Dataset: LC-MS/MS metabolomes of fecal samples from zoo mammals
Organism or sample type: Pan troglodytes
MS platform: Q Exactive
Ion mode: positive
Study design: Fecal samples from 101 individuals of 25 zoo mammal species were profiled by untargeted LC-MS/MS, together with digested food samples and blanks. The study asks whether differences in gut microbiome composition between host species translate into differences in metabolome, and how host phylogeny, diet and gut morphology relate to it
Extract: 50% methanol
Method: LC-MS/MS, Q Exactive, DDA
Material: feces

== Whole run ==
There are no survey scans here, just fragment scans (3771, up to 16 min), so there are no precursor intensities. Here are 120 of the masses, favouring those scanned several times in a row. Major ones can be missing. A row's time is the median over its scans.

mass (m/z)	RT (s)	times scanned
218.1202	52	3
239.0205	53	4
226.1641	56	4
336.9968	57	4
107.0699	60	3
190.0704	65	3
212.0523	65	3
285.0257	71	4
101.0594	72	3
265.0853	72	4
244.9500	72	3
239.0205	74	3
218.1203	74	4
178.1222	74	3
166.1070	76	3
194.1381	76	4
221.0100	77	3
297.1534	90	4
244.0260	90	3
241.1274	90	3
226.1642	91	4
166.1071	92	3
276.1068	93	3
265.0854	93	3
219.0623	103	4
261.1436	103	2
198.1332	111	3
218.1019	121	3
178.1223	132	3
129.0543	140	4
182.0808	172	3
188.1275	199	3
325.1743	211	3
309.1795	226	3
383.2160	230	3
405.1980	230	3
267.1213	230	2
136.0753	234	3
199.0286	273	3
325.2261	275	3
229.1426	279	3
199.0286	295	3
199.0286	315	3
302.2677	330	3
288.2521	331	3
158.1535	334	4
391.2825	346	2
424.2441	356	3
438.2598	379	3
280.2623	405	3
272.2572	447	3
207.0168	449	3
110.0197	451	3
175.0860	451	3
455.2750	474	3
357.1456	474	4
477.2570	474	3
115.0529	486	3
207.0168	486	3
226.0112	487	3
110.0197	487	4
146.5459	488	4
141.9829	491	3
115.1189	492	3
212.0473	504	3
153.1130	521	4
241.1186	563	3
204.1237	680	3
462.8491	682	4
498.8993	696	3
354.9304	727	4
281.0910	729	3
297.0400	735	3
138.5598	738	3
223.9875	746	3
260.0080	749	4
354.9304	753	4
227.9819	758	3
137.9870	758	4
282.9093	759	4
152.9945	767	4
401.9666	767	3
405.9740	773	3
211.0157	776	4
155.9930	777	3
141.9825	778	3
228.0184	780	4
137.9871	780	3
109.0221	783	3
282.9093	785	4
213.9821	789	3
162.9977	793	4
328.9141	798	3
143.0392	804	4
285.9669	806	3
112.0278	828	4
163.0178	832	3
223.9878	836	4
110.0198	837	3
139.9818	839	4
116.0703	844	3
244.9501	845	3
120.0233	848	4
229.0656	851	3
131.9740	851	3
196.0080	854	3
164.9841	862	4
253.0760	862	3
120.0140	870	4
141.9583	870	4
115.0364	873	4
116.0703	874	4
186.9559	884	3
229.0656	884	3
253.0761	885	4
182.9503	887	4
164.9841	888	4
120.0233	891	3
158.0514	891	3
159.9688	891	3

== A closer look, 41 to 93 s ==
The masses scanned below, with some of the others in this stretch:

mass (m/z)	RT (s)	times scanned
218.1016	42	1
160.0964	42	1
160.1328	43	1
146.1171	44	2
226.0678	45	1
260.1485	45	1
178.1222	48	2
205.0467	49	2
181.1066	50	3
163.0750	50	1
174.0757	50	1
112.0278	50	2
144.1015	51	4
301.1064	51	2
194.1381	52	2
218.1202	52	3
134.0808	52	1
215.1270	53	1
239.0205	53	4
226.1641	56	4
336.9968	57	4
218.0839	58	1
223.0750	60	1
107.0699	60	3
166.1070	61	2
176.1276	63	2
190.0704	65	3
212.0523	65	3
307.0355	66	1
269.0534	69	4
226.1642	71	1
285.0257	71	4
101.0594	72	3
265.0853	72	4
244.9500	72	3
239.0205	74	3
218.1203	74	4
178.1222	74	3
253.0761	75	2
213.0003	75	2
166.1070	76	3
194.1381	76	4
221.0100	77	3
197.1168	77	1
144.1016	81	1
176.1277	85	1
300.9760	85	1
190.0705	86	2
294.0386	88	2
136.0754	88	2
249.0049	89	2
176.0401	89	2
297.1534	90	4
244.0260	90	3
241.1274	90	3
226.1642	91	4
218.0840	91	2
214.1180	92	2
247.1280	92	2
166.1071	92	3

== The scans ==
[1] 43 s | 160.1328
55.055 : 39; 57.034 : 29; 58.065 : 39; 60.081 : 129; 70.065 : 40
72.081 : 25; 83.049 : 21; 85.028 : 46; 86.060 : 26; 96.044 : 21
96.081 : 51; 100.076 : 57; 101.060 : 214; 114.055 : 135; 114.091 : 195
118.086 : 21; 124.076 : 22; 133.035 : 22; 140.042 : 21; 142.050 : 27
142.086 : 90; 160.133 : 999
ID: The ion is C8H18NO2+.
Peak assignments: 55.055 C4H7+ | 57.034 C3H5O+ | 58.065 C3H8N+ | 60.081 C3H10N+ | 70.065 C4H8N+ (C4H10O2 lost) | 72.081 C4H10N+ (C4H8O2 lost) | 83.049 C5H7O+ | 85.028 C4H5O2+ | 86.060 C4H8NO+ (C4H10O lost) | 96.081 C6H10N+ | 100.076 C5H10NO+ (C3H8O lost) | 101.060 C5H9O2+ (C3H9N lost) | 114.091 C6H12NO+ (C2H6O lost) | 118.086 C5H12NO2+ (C3H6 lost) | 160.133 C8H18NO2+ (precursor)

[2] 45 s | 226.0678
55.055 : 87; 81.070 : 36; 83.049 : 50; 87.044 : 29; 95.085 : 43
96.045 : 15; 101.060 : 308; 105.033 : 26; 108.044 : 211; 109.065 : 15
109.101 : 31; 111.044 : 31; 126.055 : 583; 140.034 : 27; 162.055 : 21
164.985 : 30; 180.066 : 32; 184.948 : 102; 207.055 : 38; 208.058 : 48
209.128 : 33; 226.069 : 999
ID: The ion is C8H13NNaO5+. Another ion of the same compound would help confirm this.
Peak assignments: 55.055 C4H7+ | 81.070 C6H9+ | 83.049 C5H7O+ | 87.044 C4H7O2+ | 95.085 C7H11+ | 101.060 C5H9O2+ | 105.033 C7H5O+ | 108.044 C6H6NO+ | 111.044 C6H7O2+ | 126.055 C6H8NO2+ | 140.034 C6H6NO3+ | 208.058 C8H11NNaO4+ (H2O lost) | 226.069 C8H13NNaO5+ (precursor)

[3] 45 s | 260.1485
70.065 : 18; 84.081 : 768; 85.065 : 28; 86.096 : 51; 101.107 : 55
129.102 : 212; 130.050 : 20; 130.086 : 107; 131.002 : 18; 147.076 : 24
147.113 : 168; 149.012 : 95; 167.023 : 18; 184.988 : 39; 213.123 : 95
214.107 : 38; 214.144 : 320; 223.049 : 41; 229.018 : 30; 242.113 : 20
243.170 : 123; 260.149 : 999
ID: Likely formula C12H21NO5 ([M+H]+, ion C12H22NO5+). Class: Carboxylic acids and derivatives.
Peak assignments: 84.081 C5H10N+ | 86.096 C5H12N+ | 130.086 C6H12NO2+ | 214.107 C10H16NO4+ (C2H6O lost) | 214.144 C11H20NO3+ (CH2O2 lost) | 260.149 C12H22NO5+ (precursor)

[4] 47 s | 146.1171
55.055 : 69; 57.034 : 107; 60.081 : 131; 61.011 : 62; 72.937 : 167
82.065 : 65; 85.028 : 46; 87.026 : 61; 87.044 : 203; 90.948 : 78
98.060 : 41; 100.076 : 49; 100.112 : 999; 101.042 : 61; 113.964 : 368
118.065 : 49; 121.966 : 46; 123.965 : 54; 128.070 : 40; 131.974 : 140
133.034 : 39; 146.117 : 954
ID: The ion is C7H16NO2+. Class: Carboxylic acids and derivatives.
Peak assignments: 55.055 C4H7+ (C3H9NO2 lost) | 57.034 C3H5O+ (C4H11NO lost) | 60.081 C3H10N+ (C4H6O2 lost) | 82.065 C5H8N+ | 87.044 C4H7O2+ (C3H9N lost) | 98.060 C5H8NO+ | 100.076 C5H10NO+ (C2H6O lost) | 100.112 C6H14N+ (CH2O2 lost) | 146.117 C7H16NO2+ (precursor)

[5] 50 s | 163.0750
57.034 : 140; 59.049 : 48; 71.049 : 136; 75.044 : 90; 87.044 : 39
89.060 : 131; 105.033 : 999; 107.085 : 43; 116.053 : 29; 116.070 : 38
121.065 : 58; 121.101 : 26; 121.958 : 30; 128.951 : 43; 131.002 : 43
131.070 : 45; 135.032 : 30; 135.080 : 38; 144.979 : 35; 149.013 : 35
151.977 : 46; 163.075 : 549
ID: The ion is C10H11O2+.
Possible structures for C10H10O2 [M+H]+ (probability): 0.35 Benzoylacetone, CC(=O)CC(=O)c1ccccc1 | 0.15 Allyl benzoate, C=CCOC(=O)c1ccccc1 | 0.50 something else
Peak assignments: 57.034 C3H5O+ | 59.049 C3H7O+ | 71.049 C4H7O+ (C6H4O lost) | 75.044 C3H7O2+ (C7H4 lost) | 105.033 C7H5O+ (C3H6O lost) | 107.085 C8H11+ (C2O2 lost) | 121.065 C8H9O+ (C2H2O lost) | 163.075 C10H11O2+ (precursor)

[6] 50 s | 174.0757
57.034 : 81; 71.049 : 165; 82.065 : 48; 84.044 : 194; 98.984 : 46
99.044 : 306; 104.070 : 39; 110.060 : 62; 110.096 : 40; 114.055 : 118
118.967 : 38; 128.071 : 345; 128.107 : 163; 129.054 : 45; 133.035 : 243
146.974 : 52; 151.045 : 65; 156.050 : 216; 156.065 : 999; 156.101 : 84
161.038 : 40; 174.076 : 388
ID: The ion is C7H12NO4+.
Peak assignments: 57.034 C3H5O+ | 71.049 C4H7O+ | 82.065 C5H8N+ (C2H4O4 lost) | 84.044 C4H6NO+ (C3H6O3 lost) | 99.044 C5H7O2+ (C2H5NO2 lost) | 110.060 C6H8NO+ (CH2O2 + H2O lost) | 114.055 C5H8NO2+ (C2H4O2 lost) | 128.071 C6H10NO2+ (CH2O2 lost) | 129.054 C6H9O3+ (CH3NO lost) | 156.065 C7H10NO3+ (H2O lost) | 174.076 C7H12NO4+ (precursor)

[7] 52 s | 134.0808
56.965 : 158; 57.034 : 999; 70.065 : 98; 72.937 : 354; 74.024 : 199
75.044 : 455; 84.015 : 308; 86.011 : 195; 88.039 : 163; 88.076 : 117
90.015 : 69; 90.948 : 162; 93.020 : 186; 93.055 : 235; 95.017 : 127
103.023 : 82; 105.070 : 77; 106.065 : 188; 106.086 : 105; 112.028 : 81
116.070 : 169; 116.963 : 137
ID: The ion is C5H12NO3+.
Peak assignments: 57.034 C3H5O+ (C2H7NO2 lost) | 70.065 C4H8N+ (CH2O2 + H2O lost) | 74.024 C2H4NO2+ (C3H8O lost) | 75.044 C3H7O2+ (C2H5NO lost) | 88.039 C3H6NO2+ (C2H6O lost) | 88.076 C4H10NO+ (CH2O2 lost) | 93.055 C3H9O3+ (C2H3N lost) | 106.086 C4H12NO2+ (CO lost) | 116.070 C5H10NO2+ (H2O lost)

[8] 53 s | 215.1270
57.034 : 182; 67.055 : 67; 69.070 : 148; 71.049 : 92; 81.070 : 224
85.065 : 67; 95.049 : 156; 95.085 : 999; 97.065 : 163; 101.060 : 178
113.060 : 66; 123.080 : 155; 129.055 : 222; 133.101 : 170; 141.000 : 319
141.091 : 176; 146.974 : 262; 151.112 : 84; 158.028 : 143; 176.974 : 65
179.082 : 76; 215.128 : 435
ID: Likely formula C11H18O4 ([M+H]+, ion C11H19O4+).
Peak assignments: 57.034 C3H5O+ | 67.055 C5H7+ | 69.070 C5H9+ | 71.049 C4H7O+ | 81.070 C6H9+ | 85.065 C5H9O+ | 95.049 C6H7O+ | 95.085 C7H11+ | 97.065 C6H9O+ | 101.060 C5H9O2+ | 113.060 C6H9O2+ | 123.080 C8H11O+ (C3H8O3 lost) | 129.055 C6H9O3+ (C5H10O lost) | 133.101 C10H13+ | 141.091 C8H13O2+ (C3H6O2 lost) | 151.112 C10H15O+ (CH2O2 + H2O lost) | 215.128 C11H19O4+ (precursor)

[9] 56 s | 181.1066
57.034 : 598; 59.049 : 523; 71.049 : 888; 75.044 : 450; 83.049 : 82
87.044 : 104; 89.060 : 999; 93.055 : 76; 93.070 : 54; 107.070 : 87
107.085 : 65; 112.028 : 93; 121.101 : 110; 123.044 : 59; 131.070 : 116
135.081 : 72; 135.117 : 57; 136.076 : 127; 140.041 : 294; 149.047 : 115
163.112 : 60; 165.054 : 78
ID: Likely formula C7H16O5 ([M+H]+, ion C7H17O5+). Class: Glycerolipids.
Possible structures for C7H16O5 [M+H]+ (probability): 0.16 3-(2-hydroxy-3-methoxypropoxy)propane-1,2-diol, COCC(O)COCC(O)CO | 0.12 3-[(2S)-3-hydroxy-2-methoxypropoxy]propane-1,2-diol, COC(CO)COCC(O)CO | 0.05 COCC(CO)OC(CO)CO (in silico) | 0.04 2-(2-hydroxy-3-methoxypropoxy)propane-1,3-diol, COCC(O)COC(CO)CO | 0.63 something else
Peak assignments: 57.034 C3H5O+ | 59.049 C3H7O+ | 71.049 C4H7O+ | 75.044 C3H7O2+ | 83.049 C5H7O+ | 87.044 C4H7O2+ | 89.060 C4H9O2+ (C3H8O3 lost) | 93.055 C3H9O3+ (C4H8O2 lost) | 107.070 C4H11O3+ (C3H6O2 lost) | 131.070 C6H11O3+

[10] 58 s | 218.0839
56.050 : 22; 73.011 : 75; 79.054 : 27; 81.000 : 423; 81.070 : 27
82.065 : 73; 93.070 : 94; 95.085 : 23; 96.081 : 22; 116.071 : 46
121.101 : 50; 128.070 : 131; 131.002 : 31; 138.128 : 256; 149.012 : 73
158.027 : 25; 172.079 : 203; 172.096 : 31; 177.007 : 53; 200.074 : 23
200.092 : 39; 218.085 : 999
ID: Likely formula C9H15NO3S ([M+H]+, ion C9H16NO3S+).
Peak assignments: 56.050 C3H6N+ | 73.011 C3H5S+ | 79.054 C6H7+ | 81.000 CH5O2S+ | 81.070 C6H9+ | 82.065 C5H8N+ | 93.070 C7H9+ | 95.085 C7H11+ | 96.081 C6H10N+ | 116.071 C5H10NO2+ | 121.101 C9H13+ (H3NO3S lost) | 128.070 C6H10NO2+ (C3H6OS lost) | 138.128 C9H16N+ (SO3 lost) | 158.027 C6H8NO2S+ (C3H8O lost) | 172.079 C8H14NOS+ (CH2O2 lost) | 172.096 C8H14NO3+ (CH2S lost) | 200.074 C9H14NO2S+ (H2O lost) | 218.085 C9H16NO3S+ (precursor)

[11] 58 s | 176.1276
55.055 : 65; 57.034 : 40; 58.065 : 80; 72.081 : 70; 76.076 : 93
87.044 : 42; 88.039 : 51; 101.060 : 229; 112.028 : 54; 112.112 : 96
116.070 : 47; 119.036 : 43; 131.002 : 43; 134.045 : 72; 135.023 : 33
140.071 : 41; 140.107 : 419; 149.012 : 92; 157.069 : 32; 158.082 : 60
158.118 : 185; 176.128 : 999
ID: Likely formula C8H17NO3 ([M+H]+, ion C8H18NO3+).
Possible structures for C8H17NO3 [M+H]+ (probability): 0.61 5-(2-hydroxypropylamino)pentanoic acid, CC(O)CNCCCCC(=O)O | 0.39 something else
Peak assignments: 55.055 C4H7+ | 57.034 C3H5O+ | 58.065 C3H8N+ | 72.081 C4H10N+ | 76.076 C3H10NO+ | 87.044 C4H7O2+ (C4H11NO lost) | 88.039 C3H6NO2+ (C5H12O lost) | 101.060 C5H9O2+ (C3H9NO lost) | 112.112 C7H14N+ (CH2O2 + H2O lost) | 116.070 C5H10NO2+ (C3H8O lost) | 140.107 C8H14NO+ (2 H2O lost) | 158.118 C8H16NO2+ (H2O lost) | 176.128 C8H18NO3+ (precursor)

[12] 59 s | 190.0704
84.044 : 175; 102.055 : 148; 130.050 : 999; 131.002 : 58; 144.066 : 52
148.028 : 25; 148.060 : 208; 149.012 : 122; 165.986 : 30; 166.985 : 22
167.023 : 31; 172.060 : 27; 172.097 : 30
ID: Neutral formula C7H11NO5 ([M+H]+); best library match N-acetyl-dl-glutamic acid, SMILES C(=O)(O)CCC(NC(C)=O)C(=O)O. (Organic acids and derivatives / Carboxylic acids and derivatives).
Peak assignments: 84.044 C4H6NO+ | 102.055 C4H8NO2+ (C3H4O3 lost) | 130.050 C5H8NO3+ (C2H4O2 lost) | 144.066 C6H10NO3+ (CH2O2 lost) | 148.060 C5H10NO4+ (C2H2O lost) | 172.060 C7H10NO4+ (H2O lost)

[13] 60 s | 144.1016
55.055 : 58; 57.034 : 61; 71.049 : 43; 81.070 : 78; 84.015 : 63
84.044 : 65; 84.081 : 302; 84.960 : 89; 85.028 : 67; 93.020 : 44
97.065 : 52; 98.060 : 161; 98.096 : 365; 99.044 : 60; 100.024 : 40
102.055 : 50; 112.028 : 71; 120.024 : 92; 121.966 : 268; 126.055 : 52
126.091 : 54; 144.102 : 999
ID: The ion is C7H14NO2+.
Peak assignments: 55.055 C4H7+ (C3H7NO2 lost) | 57.034 C3H5O+ (C4H9NO lost) | 71.049 C4H7O+ (C3H7NO lost) | 81.070 C6H9+ (CH5NO2 lost) | 84.044 C4H6NO+ (C3H8O lost) | 84.081 C5H10N+ (C2H4O2 lost) | 85.028 C4H5O2+ (C3H9N lost) | 97.065 C6H9O+ (CH5NO lost) | 98.060 C5H8NO+ (C2H6O lost) | 98.096 C6H12N+ (CH2O2 lost) | 99.044 C5H7O2+ (C2H7N lost) | 102.055 C4H8NO2+ (C3H6 lost) | 126.091 C7H12NO+ (H2O lost) | 144.102 C7H14NO2+ (precursor)

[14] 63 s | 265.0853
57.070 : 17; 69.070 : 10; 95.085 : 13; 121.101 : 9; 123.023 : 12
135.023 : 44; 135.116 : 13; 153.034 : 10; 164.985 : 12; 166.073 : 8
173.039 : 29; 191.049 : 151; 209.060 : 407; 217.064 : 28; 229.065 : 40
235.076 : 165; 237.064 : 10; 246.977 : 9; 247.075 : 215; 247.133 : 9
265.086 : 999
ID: Level 4: C17H13O3+.
Peak assignments: 209.060 C14H9O2+ (C3H4O lost) | 217.064 C16H9O+ (CH4O2 lost) | 229.065 C17H9O+ (2 H2O lost) | 235.076 C16H11O2+ (CH2O lost) | 247.075 C17H11O2+ (H2O lost) | 265.086 C17H13O3+ (precursor)

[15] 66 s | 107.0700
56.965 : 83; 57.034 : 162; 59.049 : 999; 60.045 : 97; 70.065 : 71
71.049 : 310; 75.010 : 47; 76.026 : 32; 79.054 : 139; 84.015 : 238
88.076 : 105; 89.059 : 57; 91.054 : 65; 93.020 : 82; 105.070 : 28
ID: Likely formula C4H10O3 ([M+H]+, ion C4H11O3+). Class: Organooxygen compounds.
Possible structures for C4H10O3 [M+H]+ (probability): 0.44 1-Deoxy-threitol, CC(O)C(O)CO | 0.07 1,2,4-Butanetriol, OCCC(O)CO | 0.03 2-(hydroxymethyl)propane-1,3-diol, OCC(CO)CO | 0.46 something else
Peak assignments: 57.034 C3H5O+ | 59.049 C3H7O+ (CH4O2 lost) | 71.049 C4H7O+ (2 H2O lost) | 89.059 C4H9O2+ (H2O lost)

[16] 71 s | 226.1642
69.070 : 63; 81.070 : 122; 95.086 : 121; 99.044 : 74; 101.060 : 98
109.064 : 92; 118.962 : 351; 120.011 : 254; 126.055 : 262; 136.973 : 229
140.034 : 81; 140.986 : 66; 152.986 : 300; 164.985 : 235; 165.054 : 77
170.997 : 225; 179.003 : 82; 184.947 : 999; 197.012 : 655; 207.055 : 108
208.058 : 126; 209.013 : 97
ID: Small ions: 95.086 C7H11+, 81.070 C6H9+, 69.070 C5H9+.

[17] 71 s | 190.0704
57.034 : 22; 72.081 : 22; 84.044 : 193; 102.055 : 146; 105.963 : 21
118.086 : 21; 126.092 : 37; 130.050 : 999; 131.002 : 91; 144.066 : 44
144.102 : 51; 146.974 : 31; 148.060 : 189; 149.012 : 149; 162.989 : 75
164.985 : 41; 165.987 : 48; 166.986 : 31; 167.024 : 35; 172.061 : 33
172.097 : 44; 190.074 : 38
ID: [M+H]+ of C7H11NO5, probably N-acetyl-dl-glutamic acid, CC(=O)NC(CCC(=O)O)C(=O)O. Class: Carboxylic acids and derivatives.
Possible structures for C7H11NO5 [M+H]+ (probability): 0.89 N-acetyl-dl-glutamic acid, CC(=O)NC(CCC(=O)O)C(=O)O | 0.11 something else
Peak assignments: 84.044 C4H6NO+ | 102.055 C4H8NO2+ (C3H4O3 lost) | 130.050 C5H8NO3+ (C2H4O2 lost) | 144.066 C6H10NO3+ (CH2O2 lost) | 148.060 C5H10NO4+ (C2H2O lost)

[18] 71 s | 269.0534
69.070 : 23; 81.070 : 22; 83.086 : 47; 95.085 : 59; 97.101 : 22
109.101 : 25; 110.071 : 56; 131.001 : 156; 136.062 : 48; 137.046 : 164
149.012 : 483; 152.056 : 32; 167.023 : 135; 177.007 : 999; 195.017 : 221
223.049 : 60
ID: Reads as metal adduct ion. This scan alone may not settle the call.

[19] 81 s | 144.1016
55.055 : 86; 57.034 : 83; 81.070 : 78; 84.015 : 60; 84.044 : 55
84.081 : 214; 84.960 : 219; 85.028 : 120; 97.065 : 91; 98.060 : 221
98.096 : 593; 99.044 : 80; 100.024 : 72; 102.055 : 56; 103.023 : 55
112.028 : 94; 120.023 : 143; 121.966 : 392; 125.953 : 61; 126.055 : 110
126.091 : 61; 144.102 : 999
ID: The ion is C7H14NO2+.
Peak assignments: 55.055 C4H7+ (C3H7NO2 lost) | 57.034 C3H5O+ (C4H9NO lost) | 81.070 C6H9+ (CH5NO2 lost) | 84.044 C4H6NO+ (C3H8O lost) | 84.081 C5H10N+ (C2H4O2 lost) | 85.028 C4H5O2+ (C3H9N lost) | 97.065 C6H9O+ (CH5NO lost) | 98.060 C5H8NO+ (C2H6O lost) | 98.096 C6H12N+ (CH2O2 lost) | 99.044 C5H7O2+ (C2H7N lost) | 102.055 C4H8NO2+ (C3H6 lost) | 126.091 C7H12NO+ (H2O lost) | 144.102 C7H14NO2+ (precursor)

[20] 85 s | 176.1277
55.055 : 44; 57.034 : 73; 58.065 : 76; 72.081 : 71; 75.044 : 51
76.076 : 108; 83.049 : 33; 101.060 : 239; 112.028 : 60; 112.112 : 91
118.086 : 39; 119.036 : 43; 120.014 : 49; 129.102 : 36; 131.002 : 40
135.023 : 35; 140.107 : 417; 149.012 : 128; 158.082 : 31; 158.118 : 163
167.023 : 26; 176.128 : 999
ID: Likely formula C8H17NO3 ([M+H]+, ion C8H18NO3+).
Possible structures for C8H17NO3 [M+H]+ (probability): 0.28 5-(2-hydroxypropylamino)pentanoic acid, CC(O)CNCCCCC(=O)O | 0.09 5-(1-hydroxypropan-2-ylamino)pentanoic acid, CC(CO)NCCCCC(=O)O | 0.63 something else
Peak assignments: 55.055 C4H7+ | 57.034 C3H5O+ | 58.065 C3H8N+ | 72.081 C4H10N+ | 75.044 C3H7O2+ | 76.076 C3H10NO+ | 83.049 C5H7O+ | 101.060 C5H9O2+ (C3H9NO lost) | 112.112 C7H14N+ (CH2O2 + H2O lost) | 118.086 C5H12NO2+ (C3H6O lost) | 140.107 C8H14NO+ (2 H2O lost) | 158.118 C8H16NO2+ (H2O lost) | 176.128 C8H18NO3+ (precursor)

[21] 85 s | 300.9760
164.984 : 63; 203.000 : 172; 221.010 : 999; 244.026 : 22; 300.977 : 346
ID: Neutral losses: HPO3 to 221.010, H3PO4 to 203.000.

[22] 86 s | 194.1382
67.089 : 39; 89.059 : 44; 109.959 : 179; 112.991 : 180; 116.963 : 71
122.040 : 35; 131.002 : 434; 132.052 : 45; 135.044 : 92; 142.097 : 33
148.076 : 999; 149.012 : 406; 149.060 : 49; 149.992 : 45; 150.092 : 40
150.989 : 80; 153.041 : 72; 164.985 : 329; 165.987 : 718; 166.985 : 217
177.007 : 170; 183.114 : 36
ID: Tentative composition C8H20NO4+. Another ion of the same compound would help confirm this. Much of the strong signal is not assigned to this ion.

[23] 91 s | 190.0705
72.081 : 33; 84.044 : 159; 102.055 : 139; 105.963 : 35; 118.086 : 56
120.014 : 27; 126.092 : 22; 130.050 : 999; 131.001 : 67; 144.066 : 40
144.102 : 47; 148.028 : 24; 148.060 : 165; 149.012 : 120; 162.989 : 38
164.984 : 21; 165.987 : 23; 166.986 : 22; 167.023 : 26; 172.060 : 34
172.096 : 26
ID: [M+H]+ of C7H11NO5, probably N-acetyl-dl-glutamic acid, CC(=O)NC(CCC(=O)O)C(=O)O.
Possible structures for C7H11NO5 [M+H]+ (probability): 0.89 N-acetyl-dl-glutamic acid, CC(=O)NC(CCC(=O)O)C(=O)O | 0.11 something else
Peak assignments: 84.044 C4H6NO+ | 102.055 C4H8NO2+ (C3H4O3 lost) | 118.086 C5H12NO2+ (C2O3 lost) | 130.050 C5H8NO3+ (C2H4O2 lost) | 148.060 C5H10NO4+ (C2H2O lost)

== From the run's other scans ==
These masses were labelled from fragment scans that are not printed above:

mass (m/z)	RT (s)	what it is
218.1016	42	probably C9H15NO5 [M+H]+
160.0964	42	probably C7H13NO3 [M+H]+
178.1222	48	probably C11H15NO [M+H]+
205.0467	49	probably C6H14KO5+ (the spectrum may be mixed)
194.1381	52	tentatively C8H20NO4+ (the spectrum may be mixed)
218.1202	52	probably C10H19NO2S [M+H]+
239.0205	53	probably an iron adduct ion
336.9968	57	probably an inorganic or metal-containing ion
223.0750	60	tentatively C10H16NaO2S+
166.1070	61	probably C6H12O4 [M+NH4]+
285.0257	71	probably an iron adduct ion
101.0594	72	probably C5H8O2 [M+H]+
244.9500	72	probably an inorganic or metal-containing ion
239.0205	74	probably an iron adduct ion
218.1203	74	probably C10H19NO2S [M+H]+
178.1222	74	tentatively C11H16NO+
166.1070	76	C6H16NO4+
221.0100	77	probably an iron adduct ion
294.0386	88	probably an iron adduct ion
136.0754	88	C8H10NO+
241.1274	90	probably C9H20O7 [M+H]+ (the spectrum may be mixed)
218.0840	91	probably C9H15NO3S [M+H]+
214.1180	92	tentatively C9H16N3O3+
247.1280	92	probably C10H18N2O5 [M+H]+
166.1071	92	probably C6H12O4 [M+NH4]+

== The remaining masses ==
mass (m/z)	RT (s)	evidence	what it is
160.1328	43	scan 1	C8H18NO2+
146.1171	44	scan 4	C7H16NO2+
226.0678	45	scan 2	probably C8H13NNaO5+
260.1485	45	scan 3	probably C12H21NO5 [M+H]+
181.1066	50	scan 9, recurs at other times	probably C7H16O5 [M+H]+ (perhaps background, or a peak's tail)
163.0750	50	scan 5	C10H11O2+
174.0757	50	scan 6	C7H12NO4+
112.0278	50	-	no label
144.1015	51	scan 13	C7H14NO2+
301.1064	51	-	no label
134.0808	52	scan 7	C5H12NO3+
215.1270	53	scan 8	probably C11H18O4 [M+H]+
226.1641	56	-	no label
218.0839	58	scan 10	probably C9H15NO3S [M+H]+
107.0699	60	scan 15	probably C4H10O3 [M+H]+
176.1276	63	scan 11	probably C8H17NO3 [M+H]+
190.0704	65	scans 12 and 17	putatively N-acetyl-dl-glutamic acid, C7H11NO5 [M+H]+
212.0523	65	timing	probably [M+Na]+ of the molecule that gives 190.0704 (putatively N-acetyl-dl-glutamic acid)
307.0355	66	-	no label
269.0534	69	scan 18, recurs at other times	probably a metal adduct ion (perhaps background, or a peak's tail)
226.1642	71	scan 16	no label
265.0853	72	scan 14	C17H13O3+
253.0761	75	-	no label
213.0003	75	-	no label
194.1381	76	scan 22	tentatively C8H20NO4+ (the spectrum may be mixed)
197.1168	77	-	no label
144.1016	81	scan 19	C7H14NO2+
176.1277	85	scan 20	probably C8H17NO3 [M+H]+
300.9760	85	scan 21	no label
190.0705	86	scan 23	likely N-acetyl-dl-glutamic acid, C7H11NO5 [M+H]+
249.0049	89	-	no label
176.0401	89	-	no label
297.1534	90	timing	probably [2M+H]+ of the molecule that gives 166.1071 (C6H12O4)
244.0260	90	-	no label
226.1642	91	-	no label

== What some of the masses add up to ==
- At 65 s, 2 masses probably come from one molecule, putatively N-acetyl-dl-glutamic acid (C7H11NO5): 190.0704 [M+H]+ and 212.0523 [M+Na]+.
- At 92 s, 2 masses probably come from one molecule, C6H12O4: 166.1071 [M+NH4]+ and 297.1534 [2M+H]+.